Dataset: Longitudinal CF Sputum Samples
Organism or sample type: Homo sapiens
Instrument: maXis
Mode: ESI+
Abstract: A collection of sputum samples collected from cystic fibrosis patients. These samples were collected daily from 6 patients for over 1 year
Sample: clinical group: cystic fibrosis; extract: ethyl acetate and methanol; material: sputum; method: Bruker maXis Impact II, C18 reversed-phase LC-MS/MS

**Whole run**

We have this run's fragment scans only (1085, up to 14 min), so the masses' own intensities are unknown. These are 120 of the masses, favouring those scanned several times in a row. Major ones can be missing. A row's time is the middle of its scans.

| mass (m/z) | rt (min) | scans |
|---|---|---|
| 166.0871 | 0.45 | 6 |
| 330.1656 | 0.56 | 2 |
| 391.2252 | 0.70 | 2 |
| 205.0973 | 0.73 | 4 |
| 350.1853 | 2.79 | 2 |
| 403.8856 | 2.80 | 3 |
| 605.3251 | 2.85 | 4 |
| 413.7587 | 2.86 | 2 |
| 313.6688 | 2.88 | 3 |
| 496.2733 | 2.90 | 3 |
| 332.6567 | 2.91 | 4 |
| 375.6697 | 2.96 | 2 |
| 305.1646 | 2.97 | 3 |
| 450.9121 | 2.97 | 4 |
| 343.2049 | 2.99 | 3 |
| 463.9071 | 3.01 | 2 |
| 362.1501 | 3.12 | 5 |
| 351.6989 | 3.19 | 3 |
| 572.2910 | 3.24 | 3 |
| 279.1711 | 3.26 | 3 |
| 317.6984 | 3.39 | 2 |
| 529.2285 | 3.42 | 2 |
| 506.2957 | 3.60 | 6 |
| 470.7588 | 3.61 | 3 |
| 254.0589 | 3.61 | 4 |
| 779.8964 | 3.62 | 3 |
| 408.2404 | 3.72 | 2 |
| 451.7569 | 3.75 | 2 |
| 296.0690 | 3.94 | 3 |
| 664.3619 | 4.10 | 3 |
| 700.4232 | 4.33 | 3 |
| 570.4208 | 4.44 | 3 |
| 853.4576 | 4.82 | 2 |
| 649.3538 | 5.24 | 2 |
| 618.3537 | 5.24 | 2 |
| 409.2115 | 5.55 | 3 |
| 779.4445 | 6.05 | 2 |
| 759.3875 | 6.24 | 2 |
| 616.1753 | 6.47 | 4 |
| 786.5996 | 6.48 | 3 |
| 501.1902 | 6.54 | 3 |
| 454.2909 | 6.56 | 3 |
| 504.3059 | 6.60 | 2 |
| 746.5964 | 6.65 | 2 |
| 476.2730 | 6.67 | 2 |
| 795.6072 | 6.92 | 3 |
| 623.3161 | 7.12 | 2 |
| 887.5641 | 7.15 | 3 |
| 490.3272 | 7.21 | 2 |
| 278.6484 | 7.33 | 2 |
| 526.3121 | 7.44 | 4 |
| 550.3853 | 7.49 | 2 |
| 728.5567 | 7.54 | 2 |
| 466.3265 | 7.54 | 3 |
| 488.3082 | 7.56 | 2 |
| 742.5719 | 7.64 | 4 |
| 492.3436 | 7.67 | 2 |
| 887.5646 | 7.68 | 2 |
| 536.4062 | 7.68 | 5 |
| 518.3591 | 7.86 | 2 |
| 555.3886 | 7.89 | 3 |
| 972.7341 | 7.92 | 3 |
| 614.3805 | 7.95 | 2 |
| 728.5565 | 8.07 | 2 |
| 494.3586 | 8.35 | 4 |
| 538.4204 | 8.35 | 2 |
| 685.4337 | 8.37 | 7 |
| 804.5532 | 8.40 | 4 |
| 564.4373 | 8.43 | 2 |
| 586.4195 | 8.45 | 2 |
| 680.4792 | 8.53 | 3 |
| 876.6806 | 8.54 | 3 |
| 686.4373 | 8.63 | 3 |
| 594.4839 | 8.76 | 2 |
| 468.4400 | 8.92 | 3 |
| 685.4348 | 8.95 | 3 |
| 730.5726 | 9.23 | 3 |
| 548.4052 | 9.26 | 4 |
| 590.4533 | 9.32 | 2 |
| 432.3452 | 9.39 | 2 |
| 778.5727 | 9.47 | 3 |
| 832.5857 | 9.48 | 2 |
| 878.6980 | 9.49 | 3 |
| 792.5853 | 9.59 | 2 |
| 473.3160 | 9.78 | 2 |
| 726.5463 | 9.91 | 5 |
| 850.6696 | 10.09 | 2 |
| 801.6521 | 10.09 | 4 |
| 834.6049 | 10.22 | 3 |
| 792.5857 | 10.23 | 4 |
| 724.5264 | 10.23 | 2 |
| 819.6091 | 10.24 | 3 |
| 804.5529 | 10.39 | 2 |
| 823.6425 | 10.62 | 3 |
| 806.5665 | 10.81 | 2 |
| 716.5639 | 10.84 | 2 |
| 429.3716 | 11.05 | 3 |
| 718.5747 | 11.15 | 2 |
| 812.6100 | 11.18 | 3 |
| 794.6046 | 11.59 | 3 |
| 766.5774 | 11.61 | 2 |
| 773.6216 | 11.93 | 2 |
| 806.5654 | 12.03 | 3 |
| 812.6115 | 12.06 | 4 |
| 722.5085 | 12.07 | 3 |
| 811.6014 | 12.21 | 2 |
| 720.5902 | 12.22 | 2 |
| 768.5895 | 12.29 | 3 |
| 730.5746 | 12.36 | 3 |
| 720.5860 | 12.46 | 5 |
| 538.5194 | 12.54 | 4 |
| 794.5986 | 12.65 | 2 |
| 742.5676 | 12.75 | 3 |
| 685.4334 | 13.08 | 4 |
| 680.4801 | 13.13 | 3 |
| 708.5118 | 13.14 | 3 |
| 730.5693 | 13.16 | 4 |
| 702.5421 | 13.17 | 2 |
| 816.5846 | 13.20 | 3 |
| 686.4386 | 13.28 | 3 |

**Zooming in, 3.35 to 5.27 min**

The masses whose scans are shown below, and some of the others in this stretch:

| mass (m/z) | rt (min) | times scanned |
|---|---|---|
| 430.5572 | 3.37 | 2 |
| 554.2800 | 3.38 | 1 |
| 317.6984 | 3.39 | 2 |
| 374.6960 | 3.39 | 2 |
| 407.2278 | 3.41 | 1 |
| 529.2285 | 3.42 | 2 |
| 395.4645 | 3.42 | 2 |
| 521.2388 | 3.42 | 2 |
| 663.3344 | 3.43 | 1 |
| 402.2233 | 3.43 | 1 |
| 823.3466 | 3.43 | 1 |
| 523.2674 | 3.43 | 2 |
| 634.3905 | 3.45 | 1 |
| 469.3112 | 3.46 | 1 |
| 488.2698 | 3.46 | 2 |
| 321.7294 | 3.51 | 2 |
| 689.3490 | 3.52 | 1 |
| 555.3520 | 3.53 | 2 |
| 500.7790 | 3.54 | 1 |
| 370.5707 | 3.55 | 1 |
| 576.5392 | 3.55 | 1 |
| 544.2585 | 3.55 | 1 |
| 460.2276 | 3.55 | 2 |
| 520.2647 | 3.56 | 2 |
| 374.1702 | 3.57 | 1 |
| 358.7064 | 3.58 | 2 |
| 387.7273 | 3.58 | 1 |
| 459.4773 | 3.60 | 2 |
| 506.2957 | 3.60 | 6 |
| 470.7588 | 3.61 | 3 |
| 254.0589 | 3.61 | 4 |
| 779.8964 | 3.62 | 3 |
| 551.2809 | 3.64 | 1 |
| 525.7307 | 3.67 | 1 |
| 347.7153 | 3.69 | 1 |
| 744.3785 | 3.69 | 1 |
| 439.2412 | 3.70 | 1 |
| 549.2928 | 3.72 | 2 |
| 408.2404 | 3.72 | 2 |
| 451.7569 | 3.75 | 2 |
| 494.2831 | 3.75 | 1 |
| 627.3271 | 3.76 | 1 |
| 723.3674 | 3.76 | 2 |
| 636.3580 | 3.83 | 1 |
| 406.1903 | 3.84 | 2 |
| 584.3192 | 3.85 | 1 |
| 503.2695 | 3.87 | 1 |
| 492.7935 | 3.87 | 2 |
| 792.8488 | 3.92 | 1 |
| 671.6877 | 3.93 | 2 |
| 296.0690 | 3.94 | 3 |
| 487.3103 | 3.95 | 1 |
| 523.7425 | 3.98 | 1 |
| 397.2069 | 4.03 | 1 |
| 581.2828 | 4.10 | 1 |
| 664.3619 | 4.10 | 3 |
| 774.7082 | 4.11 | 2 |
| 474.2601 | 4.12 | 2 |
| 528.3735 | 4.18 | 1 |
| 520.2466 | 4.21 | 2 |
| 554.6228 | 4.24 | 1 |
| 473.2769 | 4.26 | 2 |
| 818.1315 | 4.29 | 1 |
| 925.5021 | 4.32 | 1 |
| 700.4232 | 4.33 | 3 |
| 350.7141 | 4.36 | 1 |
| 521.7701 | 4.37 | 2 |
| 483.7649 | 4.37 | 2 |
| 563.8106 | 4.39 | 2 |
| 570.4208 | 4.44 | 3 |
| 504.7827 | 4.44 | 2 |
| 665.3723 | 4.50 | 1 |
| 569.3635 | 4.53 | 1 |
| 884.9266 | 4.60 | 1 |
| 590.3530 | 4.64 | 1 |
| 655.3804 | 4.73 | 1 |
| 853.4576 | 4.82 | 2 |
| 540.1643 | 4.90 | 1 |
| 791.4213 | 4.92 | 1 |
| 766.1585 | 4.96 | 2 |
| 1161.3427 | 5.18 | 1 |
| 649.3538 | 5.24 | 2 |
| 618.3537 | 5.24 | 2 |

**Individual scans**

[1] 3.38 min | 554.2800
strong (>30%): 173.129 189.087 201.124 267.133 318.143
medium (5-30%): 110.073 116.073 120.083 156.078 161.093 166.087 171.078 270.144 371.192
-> C25H40N5O9+; most likely C25H39N5O9 as [M+H]+. No structure assigned.
Chance of each structure for C25H39N5O9 [M+H]+:
  CC(C)CC(NC(=O)C(N)CO)C(=O)NC(CO)C(=O)NC(C(=O)NC(Cc1ccccc1)C(=O)O)C(C)O (in silico) (0.07)
  CCC(C)C(NC(=O)C(N)CO)C(=O)NC(CO)C(=O)NC(C(=O)NC(Cc1ccccc1)C(=O)O)C(C)O (in silico) (0.04)
  none of these (0.89)
Peak assignments:
  161.093 C6H13N2O3+
  166.087 C9H12NO2+
  173.129 C8H17N2O2+
  189.087 C7H13N2O4+
  201.124 C9H17N2O3+
  270.144 C12H20N3O4+
  318.143 C13H22N2O7+•
  371.192 C16H27N4O6+

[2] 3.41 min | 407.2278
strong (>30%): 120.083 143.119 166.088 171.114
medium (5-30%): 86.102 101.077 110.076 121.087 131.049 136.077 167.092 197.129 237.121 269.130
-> Ion formula C20H31N4O5+; adduct and structure open. This scan alone may not settle the call. Much of the strong signal is not assigned to this ion.

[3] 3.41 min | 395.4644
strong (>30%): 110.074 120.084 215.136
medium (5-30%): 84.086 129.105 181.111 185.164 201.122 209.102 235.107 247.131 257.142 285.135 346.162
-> No confident match or formula.

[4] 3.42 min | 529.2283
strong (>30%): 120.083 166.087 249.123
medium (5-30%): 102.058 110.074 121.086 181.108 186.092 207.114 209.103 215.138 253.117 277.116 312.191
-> Best ion formula, uncertain: C26H33N4O8+. This scan alone may not settle the call.

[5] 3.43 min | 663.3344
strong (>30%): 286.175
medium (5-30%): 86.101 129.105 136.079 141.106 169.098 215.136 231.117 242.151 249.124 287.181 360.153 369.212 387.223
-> C31H47N6O10+; most likely C31H46N6O10 as [M+H]+. No structure assigned. Likely class: Polypeptides. This scan alone may not settle the call.
Chance of each structure for C31H46N6O10 [M+H]+:
  CC(NC(=O)C1CCCN1C(=O)C(NC(=O)C(Cc1ccccc1)NC(=O)C(N)CCC(=O)O)C(C)O)C(=O)NC(C(=O)O)C(C)C (in silico) (0.15)
  none of these (0.85)
Peak assignments:
  169.098 C8H13N2O2+
  231.117 C18H15+
  242.151 C11H20N3O3+
  249.124 C13H17N2O3+
  286.175 C11H22N6O3+•
  287.181 C22H23+
  360.153 C13H22N5O7+

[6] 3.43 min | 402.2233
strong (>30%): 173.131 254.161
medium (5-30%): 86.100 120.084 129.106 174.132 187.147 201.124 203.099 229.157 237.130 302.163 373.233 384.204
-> Best ion formula, uncertain: C18H32N3O7+. This scan alone may not settle the call.

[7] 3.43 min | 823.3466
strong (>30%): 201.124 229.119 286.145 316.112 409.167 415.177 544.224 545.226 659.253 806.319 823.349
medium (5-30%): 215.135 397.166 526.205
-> C35H51N8O15+; most likely C35H50N8O15 as [M+H]+. No structure assigned. This scan alone may not settle the call.
Chance of each structure for C35H50N8O15 [M+H]+:
  CC(C)CC(NC(=O)C(N)CC(=O)O)C(=O)NCC(=O)NC(CCC(=O)O)C(=O)NC(CCC(=O)O)C(=O)NC(CC(N)=O)C(=O)NC(Cc1ccccc1)C(=O)O (0.12)
  none of these (0.88)
Peak assignments:
  201.124 C9H17N2O3+
  286.145 C17H20NO3+
  659.253 C26H39N6O14+
  806.319 C35H48N7O15+ (loss of NH3)
  823.349 C35H51N8O15+ (precursor)

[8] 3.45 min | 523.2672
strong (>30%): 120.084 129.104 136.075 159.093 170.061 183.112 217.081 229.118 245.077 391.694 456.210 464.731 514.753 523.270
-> Unknown.

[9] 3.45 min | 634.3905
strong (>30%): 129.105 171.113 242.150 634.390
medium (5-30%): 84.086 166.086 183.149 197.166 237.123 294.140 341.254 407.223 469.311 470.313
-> Not annotated.

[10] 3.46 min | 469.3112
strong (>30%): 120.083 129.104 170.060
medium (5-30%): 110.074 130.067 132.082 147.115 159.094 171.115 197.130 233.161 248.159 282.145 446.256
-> Small ions: 132.082 C9H10N+.

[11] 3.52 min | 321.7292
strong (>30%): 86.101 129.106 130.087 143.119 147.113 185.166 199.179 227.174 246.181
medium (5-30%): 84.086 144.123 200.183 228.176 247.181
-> No confident match or formula.

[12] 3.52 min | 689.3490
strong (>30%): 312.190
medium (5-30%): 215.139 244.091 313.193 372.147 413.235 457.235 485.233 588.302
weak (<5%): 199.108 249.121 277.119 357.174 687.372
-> C33H49N6O10+; most likely C33H48N6O10 as [M+H]+. No structure assigned. Likely class: Polypeptides.
Chance of each structure for C33H48N6O10 [M+H]+:
  CC(C)C(NC(=O)C1CCCN1C(=O)C1CCCN1C(=O)C(NC(=O)C(Cc1ccccc1)NC(=O)C(N)CCC(=O)O)C(C)O)C(=O)O (in silico) (0.21)
  none of these (0.79)
Peak assignments:
  199.108 C9H15N2O3+
  215.139 C10H19N2O3+
  277.119 C14H17N2O4+
  312.190 C10H26N5O6+
  457.235 C25H33N2O6+
  588.302 C29H42N5O8+

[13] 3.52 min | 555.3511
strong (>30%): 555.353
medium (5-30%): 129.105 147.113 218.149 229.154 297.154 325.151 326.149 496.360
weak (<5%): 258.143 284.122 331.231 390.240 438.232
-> Small ions: 147.113 C6H15N2O2+.

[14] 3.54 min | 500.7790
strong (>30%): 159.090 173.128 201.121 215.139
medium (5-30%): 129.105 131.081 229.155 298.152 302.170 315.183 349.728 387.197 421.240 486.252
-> Small ions: 131.081 C5H11N2O2+.

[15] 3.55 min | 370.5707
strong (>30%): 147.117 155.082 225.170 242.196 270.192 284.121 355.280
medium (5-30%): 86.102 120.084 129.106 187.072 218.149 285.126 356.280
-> Small ions: 147.117 C11H15+.

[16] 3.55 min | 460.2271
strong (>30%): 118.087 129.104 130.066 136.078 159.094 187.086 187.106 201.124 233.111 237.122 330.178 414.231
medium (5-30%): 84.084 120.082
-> Small ions: 130.066 C9H8N+, 120.082 C8H10N+, 118.087 C5H12NO2+. Often a marker: 130.066 (indole methylene), 120.082 (phenylalanine immonium); isomers are possible.

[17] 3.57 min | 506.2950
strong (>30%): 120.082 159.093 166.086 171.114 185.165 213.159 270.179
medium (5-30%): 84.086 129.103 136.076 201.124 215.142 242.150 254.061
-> C25H40N5O6+; most likely C25H39N5O6 as [M+H]+. No structure assigned.
Peak assignments:
  129.103 C6H13N2O+
  136.076 C8H10NO+
  159.093 C10H11N2+
  166.086 C9H12NO2+
  185.165 C10H21N2O+
  201.124 C9H17N2O3+
  242.150 C11H20N3O3+
  270.179 C8H24N5O5+

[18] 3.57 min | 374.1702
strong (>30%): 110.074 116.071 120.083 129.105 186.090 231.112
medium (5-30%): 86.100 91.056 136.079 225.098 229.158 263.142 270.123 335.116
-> Best ion formula, uncertain: C19H24N3O5+. This scan alone may not settle the call. Much of the strong signal is not assigned to this ion.

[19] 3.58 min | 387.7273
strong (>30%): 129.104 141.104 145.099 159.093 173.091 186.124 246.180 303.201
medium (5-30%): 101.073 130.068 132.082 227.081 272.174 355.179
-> Small ions: 132.082 C9H10N+.

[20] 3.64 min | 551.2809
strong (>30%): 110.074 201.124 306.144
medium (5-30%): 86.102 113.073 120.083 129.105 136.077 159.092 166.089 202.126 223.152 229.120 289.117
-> C25H39N6O8+; most likely C25H38N6O8 as [M+H]+. No structure assigned.
Peak assignments:
  159.092 C10H11N2+
  201.124 C9H17N2O3+
  223.152 C6H19N6O3+

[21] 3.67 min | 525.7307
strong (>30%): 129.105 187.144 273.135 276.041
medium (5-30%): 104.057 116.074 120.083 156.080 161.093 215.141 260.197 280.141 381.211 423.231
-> Small ions: 161.093 C6H13N2O3+, 156.080 C11H10N+.

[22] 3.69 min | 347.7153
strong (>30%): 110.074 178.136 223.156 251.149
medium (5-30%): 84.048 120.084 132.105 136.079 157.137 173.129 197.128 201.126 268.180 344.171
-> Not annotated.

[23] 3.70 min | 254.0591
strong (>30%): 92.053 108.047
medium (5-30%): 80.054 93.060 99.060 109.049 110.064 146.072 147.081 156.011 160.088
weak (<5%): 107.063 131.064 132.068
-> Ion formula C10H12N3O3S+; adduct and structure open.

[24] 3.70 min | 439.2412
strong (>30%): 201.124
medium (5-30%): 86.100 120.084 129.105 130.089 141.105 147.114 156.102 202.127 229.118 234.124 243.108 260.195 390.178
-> Best ion formula, uncertain: C22H35N2O7+. This scan alone may not settle the call.
Peak assignments:
  156.102 C8H14NO2+
  201.124 C9H17N2O3+
  229.118 C10H17N2O4+
  234.124 C14H18O3+•

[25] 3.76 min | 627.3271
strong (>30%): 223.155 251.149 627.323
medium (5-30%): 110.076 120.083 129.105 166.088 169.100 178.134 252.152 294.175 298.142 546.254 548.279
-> Unknown.

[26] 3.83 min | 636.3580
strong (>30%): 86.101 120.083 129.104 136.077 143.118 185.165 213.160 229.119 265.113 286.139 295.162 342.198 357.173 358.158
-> Best ion formula, uncertain: C31H50N5O9+.
Chance of each structure for C31H49N5O9 [M+H]+:
  CC(C)CC(N)C(=O)NC(C(=O)NC(CCC(=O)O)C(=O)NC(Cc1ccc(O)cc1)C(=O)NC(CC(C)C)C(=O)O)C(C)C (in silico) (0.09)
  CCC(C)C(NC(=O)C(CCC(=O)O)NC(=O)C(N)C(C)C)C(=O)NC(CC(C)C)C(=O)NC(Cc1ccc(O)cc1)C(=O)O (0.04)
  CCC(C)C(NC(=O)C(Cc1ccc(O)cc1)NC(=O)C(N)CC(=O)O)C(=O)NC(C(=O)NC(CC(C)C)C(=O)O)C(C)CC (0.04)
  none of these (0.83)
Peak assignments:
  143.118 C7H15N2O+
  185.165 C10H21N2O+
  213.160 C11H21N2O2+
  229.119 C10H17N2O4+
  265.113 C8H17N4O6+
  286.139 C12H20N3O5+
  295.162 C10H23N4O6+
  358.158 C10H24N5O9+

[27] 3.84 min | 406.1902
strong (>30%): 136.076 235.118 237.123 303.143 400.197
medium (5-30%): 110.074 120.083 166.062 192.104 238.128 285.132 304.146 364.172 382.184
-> Small ions: 136.076 C8H10NO+. Often a marker: 136.076 (tyrosine immonium); isomers are possible.

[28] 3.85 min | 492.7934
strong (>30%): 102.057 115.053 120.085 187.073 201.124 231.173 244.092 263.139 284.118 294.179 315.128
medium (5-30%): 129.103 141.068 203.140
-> Small ions: 129.103 C6H13N2O+.

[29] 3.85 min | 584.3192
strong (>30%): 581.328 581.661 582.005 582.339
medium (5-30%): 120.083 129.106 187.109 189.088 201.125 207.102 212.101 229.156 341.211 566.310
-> Precursor loses H2O to 566.310.

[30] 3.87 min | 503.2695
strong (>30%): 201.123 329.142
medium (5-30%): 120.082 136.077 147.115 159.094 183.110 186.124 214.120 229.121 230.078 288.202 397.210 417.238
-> Small ions: 136.077 C8H10NO+.

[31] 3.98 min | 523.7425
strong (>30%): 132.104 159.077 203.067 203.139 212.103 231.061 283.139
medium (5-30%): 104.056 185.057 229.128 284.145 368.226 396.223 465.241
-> Small ions: 159.077 C6H11N2O3+.

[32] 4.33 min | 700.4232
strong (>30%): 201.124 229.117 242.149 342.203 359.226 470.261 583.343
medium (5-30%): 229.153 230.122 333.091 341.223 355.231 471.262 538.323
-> Ion formula C32H58N7O10+; adduct and structure open. Likely class: Carboxylic acids and derivatives.
Peak assignments:
  201.124 C9H17N2O3+
  229.117 C8H15N5O3+•
  242.149 C9H18N6O2+•
  333.091 C24H13O2+
  341.223 C21H29N2O2+
  355.231 C12H31N6O6+
  359.226 C11H31N6O7+
  470.261 C21H36N5O7+
  583.343 C27H47N6O8+

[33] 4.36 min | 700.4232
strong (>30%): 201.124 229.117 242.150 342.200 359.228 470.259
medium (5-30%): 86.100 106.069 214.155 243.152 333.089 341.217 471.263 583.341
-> Ion formula C32H58N7O10+; adduct and structure open. Likely class: Carboxylic acids and derivatives.
Peak assignments:
  201.124 C9H17N2O3+
  214.155 C10H20N3O2+
  229.117 C8H15N5O3+•
  242.150 C11H20N3O3+
  470.259 C16H36N7O9+

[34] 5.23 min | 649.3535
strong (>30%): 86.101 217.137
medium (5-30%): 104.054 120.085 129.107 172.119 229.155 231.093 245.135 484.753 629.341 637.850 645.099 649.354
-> No confident match or formula.

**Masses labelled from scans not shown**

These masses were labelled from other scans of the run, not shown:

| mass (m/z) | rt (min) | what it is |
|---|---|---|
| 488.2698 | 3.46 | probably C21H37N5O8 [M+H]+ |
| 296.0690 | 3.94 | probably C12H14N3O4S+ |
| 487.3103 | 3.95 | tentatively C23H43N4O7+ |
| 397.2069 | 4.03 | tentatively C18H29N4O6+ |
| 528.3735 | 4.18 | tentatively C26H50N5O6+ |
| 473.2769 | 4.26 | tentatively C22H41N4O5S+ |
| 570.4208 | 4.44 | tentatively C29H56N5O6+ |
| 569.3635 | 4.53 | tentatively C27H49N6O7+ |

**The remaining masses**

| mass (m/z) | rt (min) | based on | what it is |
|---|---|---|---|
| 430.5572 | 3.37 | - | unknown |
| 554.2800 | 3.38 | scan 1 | probably C25H39N5O9 [M+H]+ |
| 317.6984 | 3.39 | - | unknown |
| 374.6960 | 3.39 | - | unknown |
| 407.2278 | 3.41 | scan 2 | probably C20H31N4O5+ (the spectrum may be mixed) |
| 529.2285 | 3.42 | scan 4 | tentatively C26H33N4O8+ |
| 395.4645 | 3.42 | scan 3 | unknown |
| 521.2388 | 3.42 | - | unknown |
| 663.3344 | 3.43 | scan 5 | probably C31H46N6O10 [M+H]+ |
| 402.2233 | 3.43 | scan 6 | tentatively C18H32N3O7+ |
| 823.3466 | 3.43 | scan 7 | probably C35H50N8O15 [M+H]+ |
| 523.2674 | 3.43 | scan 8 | unknown |
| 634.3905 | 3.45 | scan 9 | unknown |
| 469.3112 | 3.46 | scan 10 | unknown |
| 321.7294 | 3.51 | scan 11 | unknown |
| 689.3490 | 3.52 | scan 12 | probably C33H48N6O10 [M+H]+ |
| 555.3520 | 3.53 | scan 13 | unknown |
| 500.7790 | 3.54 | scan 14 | unknown |
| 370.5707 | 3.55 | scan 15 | unknown |
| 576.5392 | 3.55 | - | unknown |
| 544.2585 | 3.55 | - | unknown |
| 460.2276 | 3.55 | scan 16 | unknown |
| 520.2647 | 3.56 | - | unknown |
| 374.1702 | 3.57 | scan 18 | tentatively C19H24N3O5+ (the spectrum may be mixed) |
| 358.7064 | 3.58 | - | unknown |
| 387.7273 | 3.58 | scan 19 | unknown |
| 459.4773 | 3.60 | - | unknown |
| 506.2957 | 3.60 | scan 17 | probably C25H39N5O6 [M+H]+ |
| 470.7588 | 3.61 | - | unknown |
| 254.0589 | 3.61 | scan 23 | probably C10H12N3O3S+ |
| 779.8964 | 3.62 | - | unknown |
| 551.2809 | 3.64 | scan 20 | probably C25H38N6O8 [M+H]+ |
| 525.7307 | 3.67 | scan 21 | unknown |
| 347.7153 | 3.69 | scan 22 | unknown |
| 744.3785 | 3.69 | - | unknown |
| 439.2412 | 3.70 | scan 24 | tentatively C22H35N2O7+ |
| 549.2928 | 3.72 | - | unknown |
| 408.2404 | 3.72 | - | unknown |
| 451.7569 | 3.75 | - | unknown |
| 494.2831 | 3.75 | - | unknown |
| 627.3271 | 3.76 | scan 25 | unknown |
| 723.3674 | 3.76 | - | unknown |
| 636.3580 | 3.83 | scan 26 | tentatively C31H50N5O9+ |
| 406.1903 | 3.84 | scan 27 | unknown |
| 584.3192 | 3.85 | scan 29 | unknown |
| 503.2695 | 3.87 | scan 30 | unknown |
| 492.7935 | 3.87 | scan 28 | unknown |
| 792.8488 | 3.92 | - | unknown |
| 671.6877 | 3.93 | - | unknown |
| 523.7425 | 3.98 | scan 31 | unknown |
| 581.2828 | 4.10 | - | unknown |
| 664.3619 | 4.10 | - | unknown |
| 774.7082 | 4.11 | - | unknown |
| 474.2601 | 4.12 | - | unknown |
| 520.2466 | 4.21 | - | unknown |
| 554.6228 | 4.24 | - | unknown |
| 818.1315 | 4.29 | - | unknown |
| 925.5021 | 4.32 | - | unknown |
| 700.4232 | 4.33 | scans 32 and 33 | C32H58N7O10+ |
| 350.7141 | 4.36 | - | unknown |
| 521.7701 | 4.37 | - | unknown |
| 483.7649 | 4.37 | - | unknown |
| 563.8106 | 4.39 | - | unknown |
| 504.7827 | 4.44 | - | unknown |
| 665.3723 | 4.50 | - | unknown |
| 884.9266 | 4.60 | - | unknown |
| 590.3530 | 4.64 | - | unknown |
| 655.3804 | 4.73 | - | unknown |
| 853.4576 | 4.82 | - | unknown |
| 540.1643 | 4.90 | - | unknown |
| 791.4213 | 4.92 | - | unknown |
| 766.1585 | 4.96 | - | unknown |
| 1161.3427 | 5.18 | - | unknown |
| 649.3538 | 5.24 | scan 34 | unknown |
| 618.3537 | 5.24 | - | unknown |